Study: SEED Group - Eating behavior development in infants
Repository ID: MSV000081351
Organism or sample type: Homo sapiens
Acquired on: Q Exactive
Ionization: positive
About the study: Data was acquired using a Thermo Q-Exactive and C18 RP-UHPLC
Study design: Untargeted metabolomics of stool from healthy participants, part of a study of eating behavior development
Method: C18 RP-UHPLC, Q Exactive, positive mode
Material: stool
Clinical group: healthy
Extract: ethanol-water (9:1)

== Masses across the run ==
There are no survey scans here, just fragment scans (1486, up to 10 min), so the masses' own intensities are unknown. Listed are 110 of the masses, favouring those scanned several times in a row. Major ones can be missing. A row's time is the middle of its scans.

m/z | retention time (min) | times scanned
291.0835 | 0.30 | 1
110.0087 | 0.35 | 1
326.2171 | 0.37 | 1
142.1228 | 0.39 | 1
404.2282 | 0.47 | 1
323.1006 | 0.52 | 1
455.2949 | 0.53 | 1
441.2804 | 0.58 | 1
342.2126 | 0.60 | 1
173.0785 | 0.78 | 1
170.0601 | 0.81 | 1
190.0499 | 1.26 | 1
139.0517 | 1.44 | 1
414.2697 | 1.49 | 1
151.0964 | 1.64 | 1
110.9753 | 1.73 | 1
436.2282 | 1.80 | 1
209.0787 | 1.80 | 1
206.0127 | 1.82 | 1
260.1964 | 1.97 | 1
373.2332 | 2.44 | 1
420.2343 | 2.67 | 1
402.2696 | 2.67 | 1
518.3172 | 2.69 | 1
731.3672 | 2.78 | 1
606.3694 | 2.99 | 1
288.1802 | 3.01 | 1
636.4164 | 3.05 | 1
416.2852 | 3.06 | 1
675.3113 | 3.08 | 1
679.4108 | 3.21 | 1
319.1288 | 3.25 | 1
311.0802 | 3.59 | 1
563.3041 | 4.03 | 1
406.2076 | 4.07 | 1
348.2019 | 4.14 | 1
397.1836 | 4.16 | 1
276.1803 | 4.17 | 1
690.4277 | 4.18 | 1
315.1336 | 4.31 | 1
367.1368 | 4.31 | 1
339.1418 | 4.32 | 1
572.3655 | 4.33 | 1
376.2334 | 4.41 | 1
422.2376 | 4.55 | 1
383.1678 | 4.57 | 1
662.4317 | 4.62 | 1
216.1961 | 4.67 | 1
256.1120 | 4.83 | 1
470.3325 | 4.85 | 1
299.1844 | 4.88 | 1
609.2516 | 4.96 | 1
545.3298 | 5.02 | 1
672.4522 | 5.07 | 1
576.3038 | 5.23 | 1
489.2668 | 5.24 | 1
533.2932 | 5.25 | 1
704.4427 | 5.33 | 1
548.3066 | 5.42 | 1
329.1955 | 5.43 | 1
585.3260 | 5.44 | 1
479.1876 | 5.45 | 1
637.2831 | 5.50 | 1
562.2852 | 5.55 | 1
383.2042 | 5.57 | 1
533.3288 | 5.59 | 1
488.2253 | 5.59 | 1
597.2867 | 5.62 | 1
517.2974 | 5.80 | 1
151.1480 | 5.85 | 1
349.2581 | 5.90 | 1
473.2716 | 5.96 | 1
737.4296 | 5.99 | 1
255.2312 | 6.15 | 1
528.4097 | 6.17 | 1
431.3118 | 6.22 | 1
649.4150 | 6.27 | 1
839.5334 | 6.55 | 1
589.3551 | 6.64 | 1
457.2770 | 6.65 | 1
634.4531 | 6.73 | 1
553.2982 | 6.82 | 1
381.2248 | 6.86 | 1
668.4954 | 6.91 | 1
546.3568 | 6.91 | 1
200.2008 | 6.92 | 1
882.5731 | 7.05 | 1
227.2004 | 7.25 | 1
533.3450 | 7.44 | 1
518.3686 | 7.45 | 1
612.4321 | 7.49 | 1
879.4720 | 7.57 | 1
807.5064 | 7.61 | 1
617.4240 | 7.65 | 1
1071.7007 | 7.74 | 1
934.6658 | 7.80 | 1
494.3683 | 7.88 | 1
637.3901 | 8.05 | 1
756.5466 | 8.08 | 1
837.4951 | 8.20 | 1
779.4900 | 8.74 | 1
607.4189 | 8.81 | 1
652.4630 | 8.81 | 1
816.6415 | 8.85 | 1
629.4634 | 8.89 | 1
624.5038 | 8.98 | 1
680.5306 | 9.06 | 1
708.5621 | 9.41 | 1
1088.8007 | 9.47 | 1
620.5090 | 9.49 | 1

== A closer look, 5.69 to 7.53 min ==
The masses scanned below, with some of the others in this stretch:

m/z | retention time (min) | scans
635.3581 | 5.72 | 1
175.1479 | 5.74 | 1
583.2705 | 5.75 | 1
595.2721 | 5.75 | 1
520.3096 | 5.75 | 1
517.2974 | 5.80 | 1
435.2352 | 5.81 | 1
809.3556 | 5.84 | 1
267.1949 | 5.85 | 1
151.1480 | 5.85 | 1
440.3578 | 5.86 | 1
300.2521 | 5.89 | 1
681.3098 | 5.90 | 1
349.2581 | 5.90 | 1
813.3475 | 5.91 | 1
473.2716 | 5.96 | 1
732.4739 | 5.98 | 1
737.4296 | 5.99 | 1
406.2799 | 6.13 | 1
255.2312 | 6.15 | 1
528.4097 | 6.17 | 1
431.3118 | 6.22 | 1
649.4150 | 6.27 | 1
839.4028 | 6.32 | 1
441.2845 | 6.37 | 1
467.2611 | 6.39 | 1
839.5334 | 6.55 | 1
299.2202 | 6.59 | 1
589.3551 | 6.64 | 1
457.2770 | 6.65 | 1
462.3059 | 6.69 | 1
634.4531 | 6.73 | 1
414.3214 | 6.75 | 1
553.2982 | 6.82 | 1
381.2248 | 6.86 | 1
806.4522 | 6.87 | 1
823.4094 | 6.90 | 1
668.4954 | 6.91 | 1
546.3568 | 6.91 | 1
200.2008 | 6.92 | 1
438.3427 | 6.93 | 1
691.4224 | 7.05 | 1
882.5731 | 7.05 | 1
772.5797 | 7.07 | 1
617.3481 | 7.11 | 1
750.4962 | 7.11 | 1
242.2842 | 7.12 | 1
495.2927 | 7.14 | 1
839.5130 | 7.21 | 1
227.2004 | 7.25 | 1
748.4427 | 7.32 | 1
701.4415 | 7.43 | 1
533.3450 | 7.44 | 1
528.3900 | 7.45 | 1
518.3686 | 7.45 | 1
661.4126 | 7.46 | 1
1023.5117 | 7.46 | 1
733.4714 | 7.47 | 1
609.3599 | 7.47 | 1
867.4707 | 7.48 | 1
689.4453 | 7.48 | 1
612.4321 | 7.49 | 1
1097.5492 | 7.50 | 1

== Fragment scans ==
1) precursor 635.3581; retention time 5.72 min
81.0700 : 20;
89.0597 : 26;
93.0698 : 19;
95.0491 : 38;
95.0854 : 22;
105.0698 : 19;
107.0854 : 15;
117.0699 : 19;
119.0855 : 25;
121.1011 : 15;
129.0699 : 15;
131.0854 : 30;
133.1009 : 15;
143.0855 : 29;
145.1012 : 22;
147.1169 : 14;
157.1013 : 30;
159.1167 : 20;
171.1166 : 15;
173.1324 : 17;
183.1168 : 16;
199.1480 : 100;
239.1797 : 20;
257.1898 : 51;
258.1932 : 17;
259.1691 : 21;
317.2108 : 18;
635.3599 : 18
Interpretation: Ion formula probably C29H56NaO13+. This ion alone may not settle the call. (p = 0.63).
Assigned peaks: m/z 81.0700 C6H9+; m/z 89.0597 C4H9O2+; m/z 93.0698 C7H9+; m/z 95.0491 C6H7O+; m/z 95.0854 C7H11+; m/z 105.0698 C8H9+; m/z 107.0854 C8H11+; m/z 117.0699 C9H9+; m/z 119.0855 C9H11+; m/z 121.1011 C9H13+; m/z 129.0699 C10H9+; m/z 131.0854 C10H11+; m/z 143.0855 C11H11+; m/z 145.1012 C11H13+; m/z 147.1169 C11H15+; m/z 157.1013 C12H13+; m/z 159.1167 C12H15+; m/z 171.1166 C13H15+; m/z 173.1324 C13H17+; m/z 183.1168 C14H15+; m/z 199.1480 C15H19+; m/z 239.1797 C18H23+; m/z 257.1898 C18H25O+; m/z 259.1691 C17H23O2+; m/z 317.2108 C20H29O3+; m/z 635.3599 precursor

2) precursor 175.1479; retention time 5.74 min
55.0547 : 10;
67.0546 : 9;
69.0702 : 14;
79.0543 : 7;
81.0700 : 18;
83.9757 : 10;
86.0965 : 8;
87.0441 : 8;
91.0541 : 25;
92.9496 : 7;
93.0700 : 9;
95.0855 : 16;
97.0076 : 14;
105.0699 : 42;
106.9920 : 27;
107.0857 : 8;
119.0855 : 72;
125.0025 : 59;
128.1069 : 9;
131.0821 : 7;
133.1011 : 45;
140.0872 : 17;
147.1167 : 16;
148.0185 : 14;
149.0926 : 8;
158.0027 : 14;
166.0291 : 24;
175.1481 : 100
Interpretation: Mass differences fit C2H4 to 147.1167, C4H8 to 119.0855, C5H8 to 107.0857. Small ions: 147.1167 C11H15+, 119.0855 C9H11+, 107.0857 C8H11+, 105.0699 C8H9+, 95.0855 C7H11+, 93.0700 C7H9+, 91.0541 C7H7+, 81.0700 C6H9+, 79.0543 C6H7+, 69.0702 C5H9+, 67.0546 C5H7+, 55.0547 C4H7+. Often a marker: 91.0541 (benzyl or tropylium); isomers are possible.

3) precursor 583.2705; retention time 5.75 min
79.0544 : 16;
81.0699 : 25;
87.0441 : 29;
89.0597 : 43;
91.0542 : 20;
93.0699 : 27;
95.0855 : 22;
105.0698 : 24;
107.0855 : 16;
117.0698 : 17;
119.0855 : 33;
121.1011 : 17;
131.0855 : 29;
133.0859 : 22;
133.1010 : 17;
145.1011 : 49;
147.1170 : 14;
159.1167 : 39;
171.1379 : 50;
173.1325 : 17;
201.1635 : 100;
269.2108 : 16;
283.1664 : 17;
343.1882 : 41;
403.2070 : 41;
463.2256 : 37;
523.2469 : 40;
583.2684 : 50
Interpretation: C27H44NaO12+; most likely C27H44O12 as [M+Na]+. No structure assigned. This ion alone may not settle the call. (p = 0.79).
Assigned peaks: m/z 79.0544 C6H7+; m/z 81.0699 C6H9+; m/z 87.0441 C4H7O2+; m/z 89.0597 C4H9O2+; m/z 91.0542 C7H7+; m/z 93.0699 C7H9+; m/z 95.0855 C7H11+; m/z 105.0698 C8H9+; m/z 107.0855 C8H11+; m/z 117.0698 C9H9+; m/z 119.0855 C9H11+; m/z 121.1011 C9H13+; m/z 131.0855 C10H11+; m/z 145.1011 C11H13+; m/z 147.1170 C11H15+; m/z 159.1167 C12H15+; m/z 171.1379 C10H19O2+; m/z 173.1325 C13H17+; m/z 201.1635 C15H21+; m/z 269.2108 C16H29O3+; m/z 283.1664 C17H24NaO2+; m/z 343.1882 C19H28NaO4+; m/z 403.2070 C21H32NaO6+ loss of C6H12O6; m/z 583.2684 precursor

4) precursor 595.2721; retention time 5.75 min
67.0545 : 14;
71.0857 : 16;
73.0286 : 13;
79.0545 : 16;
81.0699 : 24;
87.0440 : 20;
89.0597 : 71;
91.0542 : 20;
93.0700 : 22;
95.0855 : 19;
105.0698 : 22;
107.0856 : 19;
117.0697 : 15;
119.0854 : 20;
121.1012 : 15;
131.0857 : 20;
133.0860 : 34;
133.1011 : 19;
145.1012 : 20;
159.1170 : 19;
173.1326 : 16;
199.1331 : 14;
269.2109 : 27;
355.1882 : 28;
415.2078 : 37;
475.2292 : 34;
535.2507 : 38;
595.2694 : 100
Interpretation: Mass differences fit C2H4O2 to 535.2507, C6H12O6 to 415.2078. Small ions: 173.1326 C13H17+, 159.1170 C12H15+, 145.1012 C11H13+, 131.0857 C10H11+, 121.1012 C9H13+, 119.0854 C9H11+, 117.0697 C9H9+, 107.0856 C8H11+, 105.0698 C8H9+, 95.0855 C7H11+, 93.0700 C7H9+, 91.0542 C7H7+, 89.0597 C4H9O2+, 87.0440 C4H7O2+, 81.0699 C6H9+, 79.0545 C6H7+, 73.0286 C3H5O2+, 71.0857 C5H11+, 67.0545 C5H7+. Often a marker: 91.0542 (benzyl or tropylium), 89.0597 (polyethylene glycol unit); isomers are possible. Tentative formulas, best first: C28H44NaO12+, score 0.20.

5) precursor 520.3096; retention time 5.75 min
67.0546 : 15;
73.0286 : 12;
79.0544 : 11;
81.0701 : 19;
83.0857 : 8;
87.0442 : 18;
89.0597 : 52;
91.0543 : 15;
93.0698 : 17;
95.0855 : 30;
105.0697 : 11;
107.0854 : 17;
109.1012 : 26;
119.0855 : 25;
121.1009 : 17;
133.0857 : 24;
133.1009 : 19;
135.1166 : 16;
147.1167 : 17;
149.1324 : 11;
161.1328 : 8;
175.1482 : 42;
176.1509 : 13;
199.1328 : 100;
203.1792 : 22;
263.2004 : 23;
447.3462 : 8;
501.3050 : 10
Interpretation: Ion formula C23H47NNaO10+; adduct and structure open. This ion alone may not settle the call. (p = 0.91).
Assigned peaks: m/z 67.0546 C5H7+; m/z 73.0286 C3H5O2+; m/z 79.0544 C6H7+; m/z 81.0701 C6H9+; m/z 83.0857 C6H11+; m/z 87.0442 C4H7O2+; m/z 89.0597 C4H9O2+; m/z 91.0543 C7H7+; m/z 93.0698 C7H9+; m/z 95.0855 C7H11+; m/z 105.0697 C8H9+; m/z 107.0854 C8H11+; m/z 109.1012 C8H13+; m/z 119.0855 C9H11+; m/z 121.1009 C9H13+; m/z 135.1166 C10H15+; m/z 147.1167 C11H15+; m/z 149.1324 C11H17+; m/z 161.1328 C12H17+; m/z 175.1482 C13H19+; m/z 199.1328 C11H19O3+; m/z 203.1792 C15H23+; m/z 263.2004 C17H27O2+

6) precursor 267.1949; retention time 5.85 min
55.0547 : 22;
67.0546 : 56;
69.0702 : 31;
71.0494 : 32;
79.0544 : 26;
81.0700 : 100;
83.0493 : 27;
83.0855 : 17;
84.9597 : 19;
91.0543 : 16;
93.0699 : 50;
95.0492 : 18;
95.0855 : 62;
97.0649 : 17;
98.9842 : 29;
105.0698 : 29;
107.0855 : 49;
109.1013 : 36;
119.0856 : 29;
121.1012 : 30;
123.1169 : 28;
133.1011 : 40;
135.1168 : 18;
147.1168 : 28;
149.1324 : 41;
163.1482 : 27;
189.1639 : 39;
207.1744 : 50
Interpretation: Ion formula C16H27O3+; adduct and structure open. (p = 0.99).
Assigned peaks: m/z 55.0547 C4H7+; m/z 67.0546 C5H7+; m/z 69.0702 C5H9+ loss of C11H18O3; m/z 71.0494 C4H7O+ loss of C12H20O2; m/z 79.0544 C6H7+ loss of C10H20O3; m/z 81.0700 C6H9+ loss of C10H18O3; m/z 83.0493 C5H7O+ loss of C11H20O2; m/z 83.0855 C6H11+ loss of C10H16O3; m/z 91.0543 C7H7+ loss of C9H20O3; m/z 93.0699 C7H9+ loss of C9H18O3; m/z 95.0492 C6H7O+ loss of C10H20O2; m/z 95.0855 C7H11+ loss of C9H16O3; m/z 97.0649 C6H9O+ loss of C10H18O2; m/z 105.0698 C8H9+ loss of C8H18O3; m/z 107.0855 C8H11+ loss of C8H16O3; m/z 109.1013 C8H13+ loss of C8H14O3; m/z 119.0856 C9H11+ loss of C7H16O3; m/z 121.1012 C9H13+ loss of C7H14O3; m/z 123.1169 C9H15+ loss of C7H12O3; m/z 135.1168 C10H15+ loss of C6H12O3; m/z 147.1168 C11H15+ loss of C5H12O3; m/z 149.1324 C11H17+ loss of C5H10O3; m/z 163.1482 C12H19+ loss of C4H8O3; m/z 189.1639 C14H21+ loss of C2H6O3; m/z 207.1744 C14H23O+ loss of C2H4O2

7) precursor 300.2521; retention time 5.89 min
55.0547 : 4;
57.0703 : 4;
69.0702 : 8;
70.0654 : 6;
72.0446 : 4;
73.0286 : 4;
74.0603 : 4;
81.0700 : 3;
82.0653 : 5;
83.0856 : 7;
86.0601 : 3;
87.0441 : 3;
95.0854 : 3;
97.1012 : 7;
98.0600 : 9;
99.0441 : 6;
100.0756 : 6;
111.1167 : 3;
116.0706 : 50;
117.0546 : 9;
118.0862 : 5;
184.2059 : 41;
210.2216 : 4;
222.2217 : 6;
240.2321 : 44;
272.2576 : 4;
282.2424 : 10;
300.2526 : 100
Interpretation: Ion formula probably C17H34NO3+. (p = 0.80).
Assigned peaks: m/z 55.0547 C4H7+; m/z 57.0703 C4H9+; m/z 69.0702 C5H9+; m/z 70.0654 C4H8N+; m/z 72.0446 C3H6NO+; m/z 73.0286 C3H5O2+; m/z 74.0603 C3H8NO+; m/z 81.0700 C6H9+; m/z 82.0653 C5H8N+; m/z 83.0856 C6H11+; m/z 86.0601 C4H8NO+; m/z 87.0441 C4H7O2+; m/z 95.0854 C7H11+; m/z 97.1012 C7H13+; m/z 98.0600 C5H8NO+; m/z 99.0441 C5H7O2+; m/z 100.0756 C5H10NO+; m/z 111.1167 C8H15+ loss of C9H19NO3; m/z 116.0706 C5H10NO2+ loss of C12H24O; m/z 117.0546 C5H9O3+ loss of C12H25N; m/z 118.0862 C5H12NO2+ loss of C12H22O; m/z 184.2059 C12H26N+ loss of C5H8O3; m/z 210.2216 C14H28N+ loss of C3H6O3; m/z 222.2217 C15H28N+ loss of C2H6O3; m/z 240.2321 C15H30NO+ loss of C2H4O2; m/z 272.2576 C16H34NO2+ loss of CO; m/z 282.2424 C17H32NO2+ loss of H2O; m/z 300.2526 precursor

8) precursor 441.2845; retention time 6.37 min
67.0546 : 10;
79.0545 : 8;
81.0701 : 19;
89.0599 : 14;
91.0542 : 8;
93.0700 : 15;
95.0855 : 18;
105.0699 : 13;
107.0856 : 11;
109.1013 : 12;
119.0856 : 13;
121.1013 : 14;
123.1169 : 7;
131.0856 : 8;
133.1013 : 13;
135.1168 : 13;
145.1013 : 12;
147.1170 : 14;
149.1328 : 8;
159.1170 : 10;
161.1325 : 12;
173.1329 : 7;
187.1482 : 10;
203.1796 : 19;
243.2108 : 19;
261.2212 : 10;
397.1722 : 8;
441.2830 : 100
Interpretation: Ion formula probably C22H42NaO7+. This ion alone may not settle the call. (p = 0.60).
Assigned peaks: m/z 67.0546 C5H7+; m/z 79.0545 C6H7+; m/z 81.0701 C6H9+; m/z 89.0599 C4H9O2+; m/z 91.0542 C7H7+; m/z 93.0700 C7H9+; m/z 95.0855 C7H11+; m/z 105.0699 C8H9+; m/z 107.0856 C8H11+; m/z 109.1013 C8H13+; m/z 119.0856 C9H11+; m/z 121.1013 C9H13+; m/z 123.1169 C9H15+; m/z 131.0856 C10H11+; m/z 135.1168 C10H15+; m/z 145.1013 C11H13+; m/z 147.1170 C11H15+; m/z 149.1328 C11H17+; m/z 159.1170 C12H15+; m/z 161.1325 C12H17+; m/z 173.1329 C13H17+; m/z 187.1482 C14H19+; m/z 203.1796 C15H23+; m/z 441.2830 precursor

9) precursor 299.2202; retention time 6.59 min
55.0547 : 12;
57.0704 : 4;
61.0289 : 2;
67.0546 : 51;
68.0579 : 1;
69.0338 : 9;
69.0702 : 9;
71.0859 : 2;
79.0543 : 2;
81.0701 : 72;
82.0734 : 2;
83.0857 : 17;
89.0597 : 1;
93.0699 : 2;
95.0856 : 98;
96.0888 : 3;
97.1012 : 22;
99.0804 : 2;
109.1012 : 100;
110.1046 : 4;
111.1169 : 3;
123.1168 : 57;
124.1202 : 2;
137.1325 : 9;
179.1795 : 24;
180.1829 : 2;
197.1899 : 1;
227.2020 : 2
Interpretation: C17H31O4+; most likely C17H30O4 as [M+H]+. No structure assigned. (p = 0.96).
Assigned peaks: m/z 55.0547 C4H7+; m/z 67.0546 C5H7+; m/z 69.0338 C4H5O+; m/z 69.0702 C5H9+; m/z 81.0701 C6H9+; m/z 83.0857 C6H11+; m/z 95.0856 C7H11+; m/z 97.1012 C7H13+; m/z 109.1012 C8H13+ loss of C9H18O4; m/z 123.1168 C9H15+ loss of C8H16O4; m/z 137.1325 C10H17+ loss of C7H14O4; m/z 179.1795 C13H23+ loss of C4H8O4

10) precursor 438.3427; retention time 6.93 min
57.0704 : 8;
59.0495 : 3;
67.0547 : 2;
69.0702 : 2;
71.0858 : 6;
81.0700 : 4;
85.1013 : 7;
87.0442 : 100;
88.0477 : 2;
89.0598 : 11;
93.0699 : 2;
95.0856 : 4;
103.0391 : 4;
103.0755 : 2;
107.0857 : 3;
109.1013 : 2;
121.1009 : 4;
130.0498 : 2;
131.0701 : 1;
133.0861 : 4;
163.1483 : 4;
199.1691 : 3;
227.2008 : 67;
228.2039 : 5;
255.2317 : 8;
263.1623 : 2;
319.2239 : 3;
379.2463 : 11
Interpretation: C22H48NO7+; most likely C22H44O7 as [M+NH4]+. No structure assigned. (p = 0.92).
Assigned peaks: m/z 57.0704 C4H9+; m/z 71.0858 C5H11+; m/z 81.0700 C6H9+; m/z 85.1013 C6H13+; m/z 87.0442 C4H7O2+; m/z 89.0598 C4H9O2+; m/z 95.0856 C7H11+; m/z 103.0391 C4H7O3+; m/z 227.2008 C14H27O2+

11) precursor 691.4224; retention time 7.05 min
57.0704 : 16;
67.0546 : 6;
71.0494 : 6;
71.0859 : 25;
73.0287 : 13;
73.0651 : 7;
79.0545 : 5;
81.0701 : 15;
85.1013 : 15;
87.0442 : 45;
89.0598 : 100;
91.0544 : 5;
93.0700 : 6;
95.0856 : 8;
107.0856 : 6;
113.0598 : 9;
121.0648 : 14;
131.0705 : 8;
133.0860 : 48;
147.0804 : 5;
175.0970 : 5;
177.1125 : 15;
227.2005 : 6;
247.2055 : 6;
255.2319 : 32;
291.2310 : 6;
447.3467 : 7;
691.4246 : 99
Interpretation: C33H64NaO13+; most likely C33H64O13 as [M+Na]+. No structure assigned. This ion alone may not settle the call. (p = 0.91).
Assigned peaks: m/z 57.0704 C4H9+; m/z 67.0546 C5H7+; m/z 71.0494 C4H7O+; m/z 71.0859 C5H11+; m/z 73.0287 C3H5O2+; m/z 73.0651 C4H9O+; m/z 79.0545 C6H7+; m/z 81.0701 C6H9+; m/z 85.1013 C6H13+; m/z 87.0442 C4H7O2+; m/z 89.0598 C4H9O2+; m/z 91.0544 C7H7+; m/z 93.0700 C7H9+; m/z 95.0856 C7H11+; m/z 107.0856 C8H11+; m/z 113.0598 C6H9O2+; m/z 121.0648 C8H9O+; m/z 131.0705 C6H11O3+; m/z 147.0804 C10H11O+; m/z 175.0970 C8H15O4+; m/z 177.1125 C8H17O4+; m/z 227.2005 C14H27O2+; m/z 247.2055 C17H27O+; m/z 255.2319 C16H31O2+; m/z 447.3467 C26H48NaO4+; m/z 691.4246 precursor

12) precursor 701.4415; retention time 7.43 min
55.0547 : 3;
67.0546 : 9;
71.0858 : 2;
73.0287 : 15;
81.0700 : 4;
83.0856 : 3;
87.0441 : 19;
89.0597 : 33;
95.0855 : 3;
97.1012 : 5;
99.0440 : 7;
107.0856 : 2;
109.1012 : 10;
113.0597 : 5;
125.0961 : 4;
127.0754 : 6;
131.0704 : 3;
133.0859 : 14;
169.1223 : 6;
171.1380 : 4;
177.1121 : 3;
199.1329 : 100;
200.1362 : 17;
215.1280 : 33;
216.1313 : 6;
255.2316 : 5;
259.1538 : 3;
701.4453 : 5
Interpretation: C35H66NaO12+; most likely C35H66O12 as [M+Na]+. No structure assigned. This ion alone may not settle the call. (p = 0.85).
Assigned peaks: m/z 67.0546 C5H7+; m/z 73.0287 C3H5O2+; m/z 81.0700 C6H9+; m/z 87.0441 C4H7O2+; m/z 89.0597 C4H9O2+; m/z 97.1012 C7H13+; m/z 99.0440 C5H7O2+; m/z 109.1012 C8H13+; m/z 113.0597 C6H9O2+; m/z 125.0961 C8H13O+; m/z 127.0754 C7H11O2+; m/z 169.1223 C10H17O2+; m/z 199.1329 C11H19O3+; m/z 215.1280 C11H19O4+; m/z 255.2316 C16H31O2+; m/z 701.4453 precursor

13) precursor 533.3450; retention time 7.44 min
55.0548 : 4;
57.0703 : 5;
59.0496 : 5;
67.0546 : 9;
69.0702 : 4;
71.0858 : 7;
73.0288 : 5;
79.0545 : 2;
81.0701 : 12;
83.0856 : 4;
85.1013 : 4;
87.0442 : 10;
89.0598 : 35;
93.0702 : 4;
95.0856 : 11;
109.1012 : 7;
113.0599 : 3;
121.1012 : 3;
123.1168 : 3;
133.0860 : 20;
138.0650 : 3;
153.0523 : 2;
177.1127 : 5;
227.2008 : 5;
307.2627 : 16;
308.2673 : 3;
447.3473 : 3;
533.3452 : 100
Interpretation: C29H50NaO7+; most likely C29H50O7 as [M+Na]+. No structure assigned. This ion alone may not settle the call. (p = 0.72).
Assigned peaks: m/z 55.0548 C4H7+; m/z 57.0703 C4H9+; m/z 59.0496 C3H7O+; m/z 67.0546 C5H7+; m/z 69.0702 C5H9+; m/z 71.0858 C5H11+; m/z 73.0288 C3H5O2+; m/z 79.0545 C6H7+; m/z 81.0701 C6H9+; m/z 83.0856 C6H11+; m/z 85.1013 C6H13+; m/z 87.0442 C4H7O2+; m/z 93.0702 C7H9+; m/z 95.0856 C7H11+; m/z 109.1012 C8H13+; m/z 113.0599 C6H9O2+; m/z 121.1012 C9H13+; m/z 123.1168 C9H15+; m/z 153.0523 C6H10NaO3+; m/z 227.2008 C14H27O2+; m/z 533.3452 precursor

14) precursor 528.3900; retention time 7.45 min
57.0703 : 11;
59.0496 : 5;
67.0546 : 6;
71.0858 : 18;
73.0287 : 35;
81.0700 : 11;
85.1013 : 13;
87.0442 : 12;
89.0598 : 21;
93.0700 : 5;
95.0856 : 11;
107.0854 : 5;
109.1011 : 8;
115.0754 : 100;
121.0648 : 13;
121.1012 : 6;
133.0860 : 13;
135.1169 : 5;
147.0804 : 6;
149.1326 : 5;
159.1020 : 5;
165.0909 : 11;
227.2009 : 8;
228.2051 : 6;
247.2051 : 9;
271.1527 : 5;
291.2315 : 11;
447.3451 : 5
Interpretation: Appears at about the same time as scan 13, and together they fit one molecule, C29H50O7, as [M+Na]+ there and [M+NH4]+ here. [M+NH4]+ of C29H50O7; a weak lead is C=COCCOCCOCCOCCOCCOCCOc1ccc(CCCCCCCCC)cc1 or something close to it. (p = 0.51).
Assigned peaks: m/z 57.0703 C4H9+; m/z 59.0496 C3H7O+; m/z 67.0546 C5H7+; m/z 71.0858 C5H11+; m/z 73.0287 C3H5O2+; m/z 81.0700 C6H9+; m/z 85.1013 C6H13+; m/z 87.0442 C4H7O2+; m/z 93.0700 C7H9+; m/z 95.0856 C7H11+; m/z 107.0854 C8H11+; m/z 109.1011 C8H13+; m/z 115.0754 C6H11O2+; m/z 121.0648 C8H9O+; m/z 121.1012 C9H13+; m/z 135.1169 C10H15+; m/z 147.0804 C10H11O+; m/z 149.1326 C11H17+; m/z 159.1020 C8H15O3+; m/z 165.0909 C10H13O2+; m/z 227.2009 C14H27O2+; m/z 247.2051 C17H27O+; m/z 271.1527 C14H23O5+; m/z 291.2315 C19H31O2+; m/z 447.3451 C28H47O4+

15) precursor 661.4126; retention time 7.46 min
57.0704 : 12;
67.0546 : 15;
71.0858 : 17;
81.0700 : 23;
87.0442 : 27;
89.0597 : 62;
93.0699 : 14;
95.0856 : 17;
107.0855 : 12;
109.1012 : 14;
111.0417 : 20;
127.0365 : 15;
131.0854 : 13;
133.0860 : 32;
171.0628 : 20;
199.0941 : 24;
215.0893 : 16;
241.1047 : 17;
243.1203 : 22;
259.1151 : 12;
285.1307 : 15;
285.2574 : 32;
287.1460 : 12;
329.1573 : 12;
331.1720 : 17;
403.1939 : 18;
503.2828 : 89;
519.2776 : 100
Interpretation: Ion formula probably C32H62NaO12+. (p = 0.54).
Candidates for C32H62O12 [M+Na]+, with the chance of each: CCCCCCCCC1OOC(CCCCCCCC(=O)OCCOCCOCCOCCOCCOCCOCCO)O1 (in silico) 10%; none of these 90%
Assigned peaks: m/z 57.0704 C4H9+; m/z 67.0546 C5H7+; m/z 71.0858 C5H11+; m/z 81.0700 C6H9+; m/z 87.0442 C4H7O2+; m/z 89.0597 C4H9O2+; m/z 93.0699 C7H9+; m/z 95.0856 C7H11+; m/z 107.0855 C8H11+; m/z 109.1012 C8H13+; m/z 111.0417 C4H8NaO2+; m/z 127.0365 C4H8NaO3+; m/z 131.0854 C10H11+; m/z 171.0628 C6H12NaO4+; m/z 199.0941 C8H16NaO4+; m/z 215.0893 C8H16NaO5+; m/z 241.1047 C10H18NaO5+; m/z 243.1203 C10H20NaO5+; m/z 259.1151 C10H20NaO6+; m/z 285.1307 C12H22NaO6+; m/z 285.2574 C21H33+; m/z 287.1460 C12H24NaO6+; m/z 329.1573 C14H26NaO7+; m/z 331.1720 C14H28NaO7+; m/z 403.1939 C17H32NaO9+; m/z 503.2828 C23H44NaO10+ loss of C9H18O2; m/z 519.2776 C23H44NaO11+ loss of C9H18O

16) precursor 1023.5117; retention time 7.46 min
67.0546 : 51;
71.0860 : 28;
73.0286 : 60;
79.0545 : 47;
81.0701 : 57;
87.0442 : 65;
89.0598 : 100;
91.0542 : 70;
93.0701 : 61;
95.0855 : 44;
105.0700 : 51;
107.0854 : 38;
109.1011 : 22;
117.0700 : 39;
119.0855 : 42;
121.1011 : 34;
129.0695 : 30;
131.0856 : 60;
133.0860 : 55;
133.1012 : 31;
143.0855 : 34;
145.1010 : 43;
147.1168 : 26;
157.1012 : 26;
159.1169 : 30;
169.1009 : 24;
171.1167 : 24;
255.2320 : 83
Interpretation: Small ions: 171.1167 C13H15+, 169.1009 C13H13+, 159.1169 C12H15+, 157.1012 C12H13+, 147.1168 C11H15+, 145.1010 C11H13+, 143.0855 C11H11+, 131.0856 C10H11+, 129.0695 C10H9+, 121.1011 C9H13+, 119.0855 C9H11+, 117.0700 C9H9+, 109.1011 C8H13+, 107.0854 C8H11+, 105.0700 C8H9+, 95.0855 C7H11+, 93.0701 C7H9+, 91.0542 C7H7+, 89.0598 C4H9O2+, 87.0442 C4H7O2+, 81.0701 C6H9+, 79.0545 C6H7+, 73.0286 C3H5O2+, 71.0860 C5H11+, 67.0546 C5H7+. Often a marker: 91.0542 (benzyl or tropylium), 89.0598 (polyethylene glycol unit); isomers are possible.

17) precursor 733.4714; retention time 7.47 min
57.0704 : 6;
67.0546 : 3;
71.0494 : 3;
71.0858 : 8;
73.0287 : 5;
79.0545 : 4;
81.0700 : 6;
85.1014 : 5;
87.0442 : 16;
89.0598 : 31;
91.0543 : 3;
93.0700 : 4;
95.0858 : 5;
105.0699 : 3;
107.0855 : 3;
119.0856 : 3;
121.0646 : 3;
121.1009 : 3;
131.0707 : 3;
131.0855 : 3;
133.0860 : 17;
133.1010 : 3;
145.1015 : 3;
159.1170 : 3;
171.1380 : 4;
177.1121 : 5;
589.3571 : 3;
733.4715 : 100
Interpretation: C36H70NaO13+; most likely C36H70O13 as [M+Na]+. No structure assigned. This ion alone may not settle the call. (p = 0.73).
Assigned peaks: m/z 57.0704 C4H9+; m/z 67.0546 C5H7+; m/z 71.0494 C4H7O+; m/z 71.0858 C5H11+; m/z 73.0287 C3H5O2+; m/z 79.0545 C6H7+; m/z 81.0700 C6H9+; m/z 85.1014 C6H13+; m/z 87.0442 C4H7O2+; m/z 89.0598 C4H9O2+; m/z 91.0543 C7H7+; m/z 93.0700 C7H9+; m/z 95.0858 C7H11+; m/z 105.0699 C8H9+; m/z 107.0855 C8H11+; m/z 119.0856 C9H11+; m/z 121.0646 C8H9O+; m/z 121.1009 C9H13+; m/z 131.0707 C6H11O3+; m/z 131.0855 C10H11+; m/z 145.1015 C11H13+; m/z 159.1170 C12H15+; m/z 171.1380 C10H19O2+; m/z 177.1121 C8H17O4+; m/z 589.3571 C28H54NaO11+ loss of C8H16O2; m/z 733.4715 precursor

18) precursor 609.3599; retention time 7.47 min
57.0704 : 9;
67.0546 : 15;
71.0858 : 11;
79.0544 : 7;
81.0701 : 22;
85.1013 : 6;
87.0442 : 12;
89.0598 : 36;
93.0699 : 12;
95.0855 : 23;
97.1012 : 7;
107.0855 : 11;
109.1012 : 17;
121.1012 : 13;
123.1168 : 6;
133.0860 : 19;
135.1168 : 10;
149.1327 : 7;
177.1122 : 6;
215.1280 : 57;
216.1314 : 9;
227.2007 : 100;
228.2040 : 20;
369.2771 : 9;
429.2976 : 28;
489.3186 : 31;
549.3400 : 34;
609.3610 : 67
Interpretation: Mass differences fit C2H4O2 to 549.3400, C6H12O6 to 429.2976. Small ions: 149.1327 C11H17+, 135.1168 C10H15+, 123.1168 C9H15+, 121.1012 C9H13+, 109.1012 C8H13+, 107.0855 C8H11+, 97.1012 C7H13+, 95.0855 C7H11+, 93.0699 C7H9+, 89.0598 C4H9O2+, 87.0442 C4H7O2+, 85.1013 C6H13+, 81.0701 C6H9+, 79.0544 C6H7+, 71.0858 C5H11+, 67.0546 C5H7+, 57.0704 C4H9+. Often a marker: 89.0598 (polyethylene glycol unit); isomers are possible. Tentative formulas, best first: C33H53O10+, score 0.11.

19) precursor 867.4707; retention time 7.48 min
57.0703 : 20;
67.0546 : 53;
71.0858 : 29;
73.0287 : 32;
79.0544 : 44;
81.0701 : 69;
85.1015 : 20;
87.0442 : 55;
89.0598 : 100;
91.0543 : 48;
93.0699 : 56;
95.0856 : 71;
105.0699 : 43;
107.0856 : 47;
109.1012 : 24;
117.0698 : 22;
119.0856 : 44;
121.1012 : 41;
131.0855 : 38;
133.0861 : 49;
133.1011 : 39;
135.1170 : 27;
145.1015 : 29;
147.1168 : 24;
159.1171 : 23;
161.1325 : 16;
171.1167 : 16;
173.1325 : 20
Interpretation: Ion formula probably C43H72NaO16+. This ion alone may not settle the call. (p = 0.73).
Assigned peaks: m/z 57.0703 C4H9+; m/z 67.0546 C5H7+; m/z 71.0858 C5H11+; m/z 73.0287 C3H5O2+; m/z 79.0544 C6H7+; m/z 81.0701 C6H9+; m/z 85.1015 C6H13+; m/z 87.0442 C4H7O2+; m/z 89.0598 C4H9O2+; m/z 91.0543 C7H7+; m/z 93.0699 C7H9+; m/z 95.0856 C7H11+; m/z 105.0699 C8H9+; m/z 107.0856 C8H11+; m/z 109.1012 C8H13+; m/z 117.0698 C9H9+; m/z 119.0856 C9H11+; m/z 121.1012 C9H13+; m/z 131.0855 C10H11+; m/z 135.1170 C10H15+; m/z 145.1015 C11H13+; m/z 147.1168 C11H15+; m/z 159.1171 C12H15+; m/z 161.1325 C12H17+; m/z 171.1167 C13H15+; m/z 173.1325 C13H17+

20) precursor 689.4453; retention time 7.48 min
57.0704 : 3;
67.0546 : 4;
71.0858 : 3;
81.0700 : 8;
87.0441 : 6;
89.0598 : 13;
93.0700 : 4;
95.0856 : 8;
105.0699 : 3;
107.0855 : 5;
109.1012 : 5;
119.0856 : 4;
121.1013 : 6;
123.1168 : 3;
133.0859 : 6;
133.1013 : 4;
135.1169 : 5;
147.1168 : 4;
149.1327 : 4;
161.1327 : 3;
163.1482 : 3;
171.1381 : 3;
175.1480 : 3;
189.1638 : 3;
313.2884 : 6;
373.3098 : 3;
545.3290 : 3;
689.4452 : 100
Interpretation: Ion formula probably C34H66NaO12+. (p = 0.80).
Assigned peaks: m/z 57.0704 C4H9+; m/z 67.0546 C5H7+; m/z 71.0858 C5H11+; m/z 81.0700 C6H9+; m/z 87.0441 C4H7O2+; m/z 89.0598 C4H9O2+; m/z 93.0700 C7H9+; m/z 95.0856 C7H11+; m/z 105.0699 C8H9+; m/z 107.0855 C8H11+; m/z 109.1012 C8H13+; m/z 119.0856 C9H11+; m/z 121.1013 C9H13+; m/z 123.1168 C9H15+; m/z 135.1169 C10H15+; m/z 147.1168 C11H15+; m/z 149.1327 C11H17+; m/z 161.1327 C12H17+; m/z 163.1482 C12H19+; m/z 171.1381 C10H19O2+; m/z 175.1480 C13H19+; m/z 189.1638 C14H21+; m/z 545.3290 C26H50NaO10+ loss of C8H16O2; m/z 689.4452 precursor

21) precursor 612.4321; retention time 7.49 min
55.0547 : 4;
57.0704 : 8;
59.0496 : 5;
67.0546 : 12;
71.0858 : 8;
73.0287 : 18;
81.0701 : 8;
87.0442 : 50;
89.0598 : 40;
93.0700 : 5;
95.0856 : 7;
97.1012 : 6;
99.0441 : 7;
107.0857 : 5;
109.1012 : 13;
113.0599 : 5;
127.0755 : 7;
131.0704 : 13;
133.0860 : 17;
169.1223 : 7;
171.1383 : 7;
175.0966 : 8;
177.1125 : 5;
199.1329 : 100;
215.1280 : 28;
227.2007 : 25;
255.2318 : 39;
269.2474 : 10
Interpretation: Ion formula probably C30H62NO11+. This ion alone may not settle the call. (p = 0.65).
Assigned peaks: m/z 55.0547 C4H7+; m/z 57.0704 C4H9+; m/z 59.0496 C3H7O+; m/z 67.0546 C5H7+; m/z 71.0858 C5H11+; m/z 73.0287 C3H5O2+; m/z 81.0701 C6H9+; m/z 87.0442 C4H7O2+; m/z 89.0598 C4H9O2+; m/z 93.0700 C7H9+; m/z 95.0856 C7H11+; m/z 97.1012 C7H13+; m/z 99.0441 C5H7O2+; m/z 107.0857 C8H11+; m/z 109.1012 C8H13+; m/z 113.0599 C6H9O2+; m/z 127.0755 C7H11O2+; m/z 131.0704 C6H11O3+; m/z 169.1223 C10H17O2+; m/z 171.1383 C10H19O2+; m/z 175.0966 C8H15O4+; m/z 177.1125 C8H17O4+; m/z 199.1329 C11H19O3+; m/z 215.1280 C11H19O4+; m/z 227.2007 C14H27O2+; m/z 255.2318 C16H31O2+; m/z 269.2474 C17H33O2+

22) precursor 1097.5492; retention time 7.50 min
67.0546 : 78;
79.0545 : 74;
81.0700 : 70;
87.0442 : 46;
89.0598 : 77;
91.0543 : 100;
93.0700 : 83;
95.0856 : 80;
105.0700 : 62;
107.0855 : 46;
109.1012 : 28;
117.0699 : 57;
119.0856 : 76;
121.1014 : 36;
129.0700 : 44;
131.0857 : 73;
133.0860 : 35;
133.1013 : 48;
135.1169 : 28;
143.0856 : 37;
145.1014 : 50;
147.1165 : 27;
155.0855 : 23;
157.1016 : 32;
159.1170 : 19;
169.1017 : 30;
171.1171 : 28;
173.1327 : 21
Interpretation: Small ions: 173.1327 C13H17+, 171.1171 C13H15+, 169.1017 C13H13+, 159.1170 C12H15+, 157.1016 C12H13+, 155.0855 C12H11+, 147.1165 C11H15+, 145.1014 C11H13+, 143.0856 C11H11+, 135.1169 C10H15+, 131.0857 C10H11+, 129.0700 C10H9+, 121.1014 C9H13+, 119.0856 C9H11+, 117.0699 C9H9+, 109.1012 C8H13+, 107.0855 C8H11+, 105.0700 C8H9+, 95.0856 C7H11+, 93.0700 C7H9+, 91.0543 C7H7+, 89.0598 C4H9O2+, 87.0442 C4H7O2+, 81.0700 C6H9+, 79.0545 C6H7+, 67.0546 C5H7+. Often a marker: 91.0543 (benzyl or tropylium), 89.0598 (polyethylene glycol unit); isomers are possible.

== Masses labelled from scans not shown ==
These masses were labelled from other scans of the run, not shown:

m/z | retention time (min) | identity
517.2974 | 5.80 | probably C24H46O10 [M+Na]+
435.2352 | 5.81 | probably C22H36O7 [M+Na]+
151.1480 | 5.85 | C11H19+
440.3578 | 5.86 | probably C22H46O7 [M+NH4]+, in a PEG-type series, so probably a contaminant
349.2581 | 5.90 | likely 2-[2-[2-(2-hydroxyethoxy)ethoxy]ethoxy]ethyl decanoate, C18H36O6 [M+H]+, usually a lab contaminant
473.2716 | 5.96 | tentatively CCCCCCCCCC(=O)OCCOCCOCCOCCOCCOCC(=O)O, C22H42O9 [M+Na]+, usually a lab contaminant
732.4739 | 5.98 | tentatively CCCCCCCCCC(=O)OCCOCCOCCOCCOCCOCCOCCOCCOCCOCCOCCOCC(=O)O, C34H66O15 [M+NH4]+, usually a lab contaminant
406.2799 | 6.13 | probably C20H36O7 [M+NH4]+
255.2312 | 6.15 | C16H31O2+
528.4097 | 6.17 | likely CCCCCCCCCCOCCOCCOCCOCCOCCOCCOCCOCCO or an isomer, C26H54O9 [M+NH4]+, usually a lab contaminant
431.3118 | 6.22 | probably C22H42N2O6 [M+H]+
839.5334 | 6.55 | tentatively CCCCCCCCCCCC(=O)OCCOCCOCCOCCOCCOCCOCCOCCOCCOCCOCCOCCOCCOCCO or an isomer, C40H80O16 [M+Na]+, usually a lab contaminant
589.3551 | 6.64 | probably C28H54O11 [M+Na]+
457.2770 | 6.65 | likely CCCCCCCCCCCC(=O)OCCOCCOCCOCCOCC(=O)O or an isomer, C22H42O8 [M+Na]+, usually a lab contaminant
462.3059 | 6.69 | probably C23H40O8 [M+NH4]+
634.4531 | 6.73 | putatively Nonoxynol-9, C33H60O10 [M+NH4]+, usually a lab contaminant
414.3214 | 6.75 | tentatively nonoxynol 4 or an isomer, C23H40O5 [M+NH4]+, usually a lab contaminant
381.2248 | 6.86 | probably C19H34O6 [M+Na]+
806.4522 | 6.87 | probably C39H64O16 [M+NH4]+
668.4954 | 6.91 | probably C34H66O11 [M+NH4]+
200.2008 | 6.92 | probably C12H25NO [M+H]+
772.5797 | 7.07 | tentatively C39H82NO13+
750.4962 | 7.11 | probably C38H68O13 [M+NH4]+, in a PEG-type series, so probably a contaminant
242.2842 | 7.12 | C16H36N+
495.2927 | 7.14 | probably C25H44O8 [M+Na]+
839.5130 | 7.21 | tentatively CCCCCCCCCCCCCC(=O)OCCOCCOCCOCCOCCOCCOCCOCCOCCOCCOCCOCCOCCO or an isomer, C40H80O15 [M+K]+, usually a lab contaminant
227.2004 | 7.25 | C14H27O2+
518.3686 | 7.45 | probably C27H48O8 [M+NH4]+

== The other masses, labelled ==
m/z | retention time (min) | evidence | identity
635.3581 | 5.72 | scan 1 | tentatively C29H56NaO13+
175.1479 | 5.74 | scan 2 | unknown
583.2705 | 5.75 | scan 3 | probably C27H44O12 [M+Na]+
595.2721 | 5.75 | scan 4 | unknown
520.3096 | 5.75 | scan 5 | probably C23H47NNaO10+
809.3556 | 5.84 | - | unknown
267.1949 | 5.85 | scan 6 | C16H27O3+
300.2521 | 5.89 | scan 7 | tentatively C17H34NO3+
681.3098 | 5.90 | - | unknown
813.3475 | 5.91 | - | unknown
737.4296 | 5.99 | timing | probably [M+Na]+ of the molecule that gives 732.4739 (C34H66O15), usually a lab contaminant
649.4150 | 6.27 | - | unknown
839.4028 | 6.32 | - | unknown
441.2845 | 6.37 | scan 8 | tentatively C22H42NaO7+
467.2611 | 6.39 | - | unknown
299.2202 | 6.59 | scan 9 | probably C17H30O4 [M+H]+
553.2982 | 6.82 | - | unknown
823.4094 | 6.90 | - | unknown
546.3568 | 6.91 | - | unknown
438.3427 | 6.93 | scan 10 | probably C22H44O7 [M+NH4]+
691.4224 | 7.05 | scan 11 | probably C33H64O13 [M+Na]+
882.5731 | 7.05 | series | likely a PEG-type polymer or detergent, in a series 44.026 Da apart in neutral mass
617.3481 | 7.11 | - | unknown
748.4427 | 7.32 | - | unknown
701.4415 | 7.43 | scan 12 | probably C35H66O12 [M+Na]+
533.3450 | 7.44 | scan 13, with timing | probably [M+Na]+ of the molecule that gives 528.3900 (tentatively C=COCCOCCOCCOCCOCCOCCOc1ccc(CCCCCCCCC)cc1 or an isomer), usually a lab contaminant
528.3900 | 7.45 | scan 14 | tentatively C=COCCOCCOCCOCCOCCOCCOc1ccc(CCCCCCCCC)cc1 or an isomer, C29H50O7 [M+NH4]+, usually a lab contaminant
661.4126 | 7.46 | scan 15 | tentatively C32H62NaO12+, in a PEG-type series, so probably a contaminant
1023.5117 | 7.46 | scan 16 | unknown
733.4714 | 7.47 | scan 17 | probably C36H70O13 [M+Na]+
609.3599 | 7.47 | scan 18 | unknown
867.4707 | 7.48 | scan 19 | tentatively C43H72NaO16+
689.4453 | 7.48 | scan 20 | tentatively C34H66NaO12+
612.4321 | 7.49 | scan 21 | tentatively C30H62NO11+
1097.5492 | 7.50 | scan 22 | unknown

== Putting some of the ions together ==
- At 5.98 min, 2 masses probably come from one molecule, tentatively CCCCCCCCCC(=O)OCCOCCOCCOCCOCCOCCOCCOCCOCCOCCOCCOCC(=O)O (C34H66O15), usually a lab contaminant: 732.4739 [M+NH4]+ and 737.4296 [M+Na]+.
- At 7.45 min, 2 masses probably come from one molecule, tentatively C=COCCOCCOCCOCCOCCOCCOc1ccc(CCCCCCCCC)cc1 or an isomer (C29H50O7), usually a lab contaminant: 528.3900 [M+NH4]+ and 533.3450 [M+Na]+.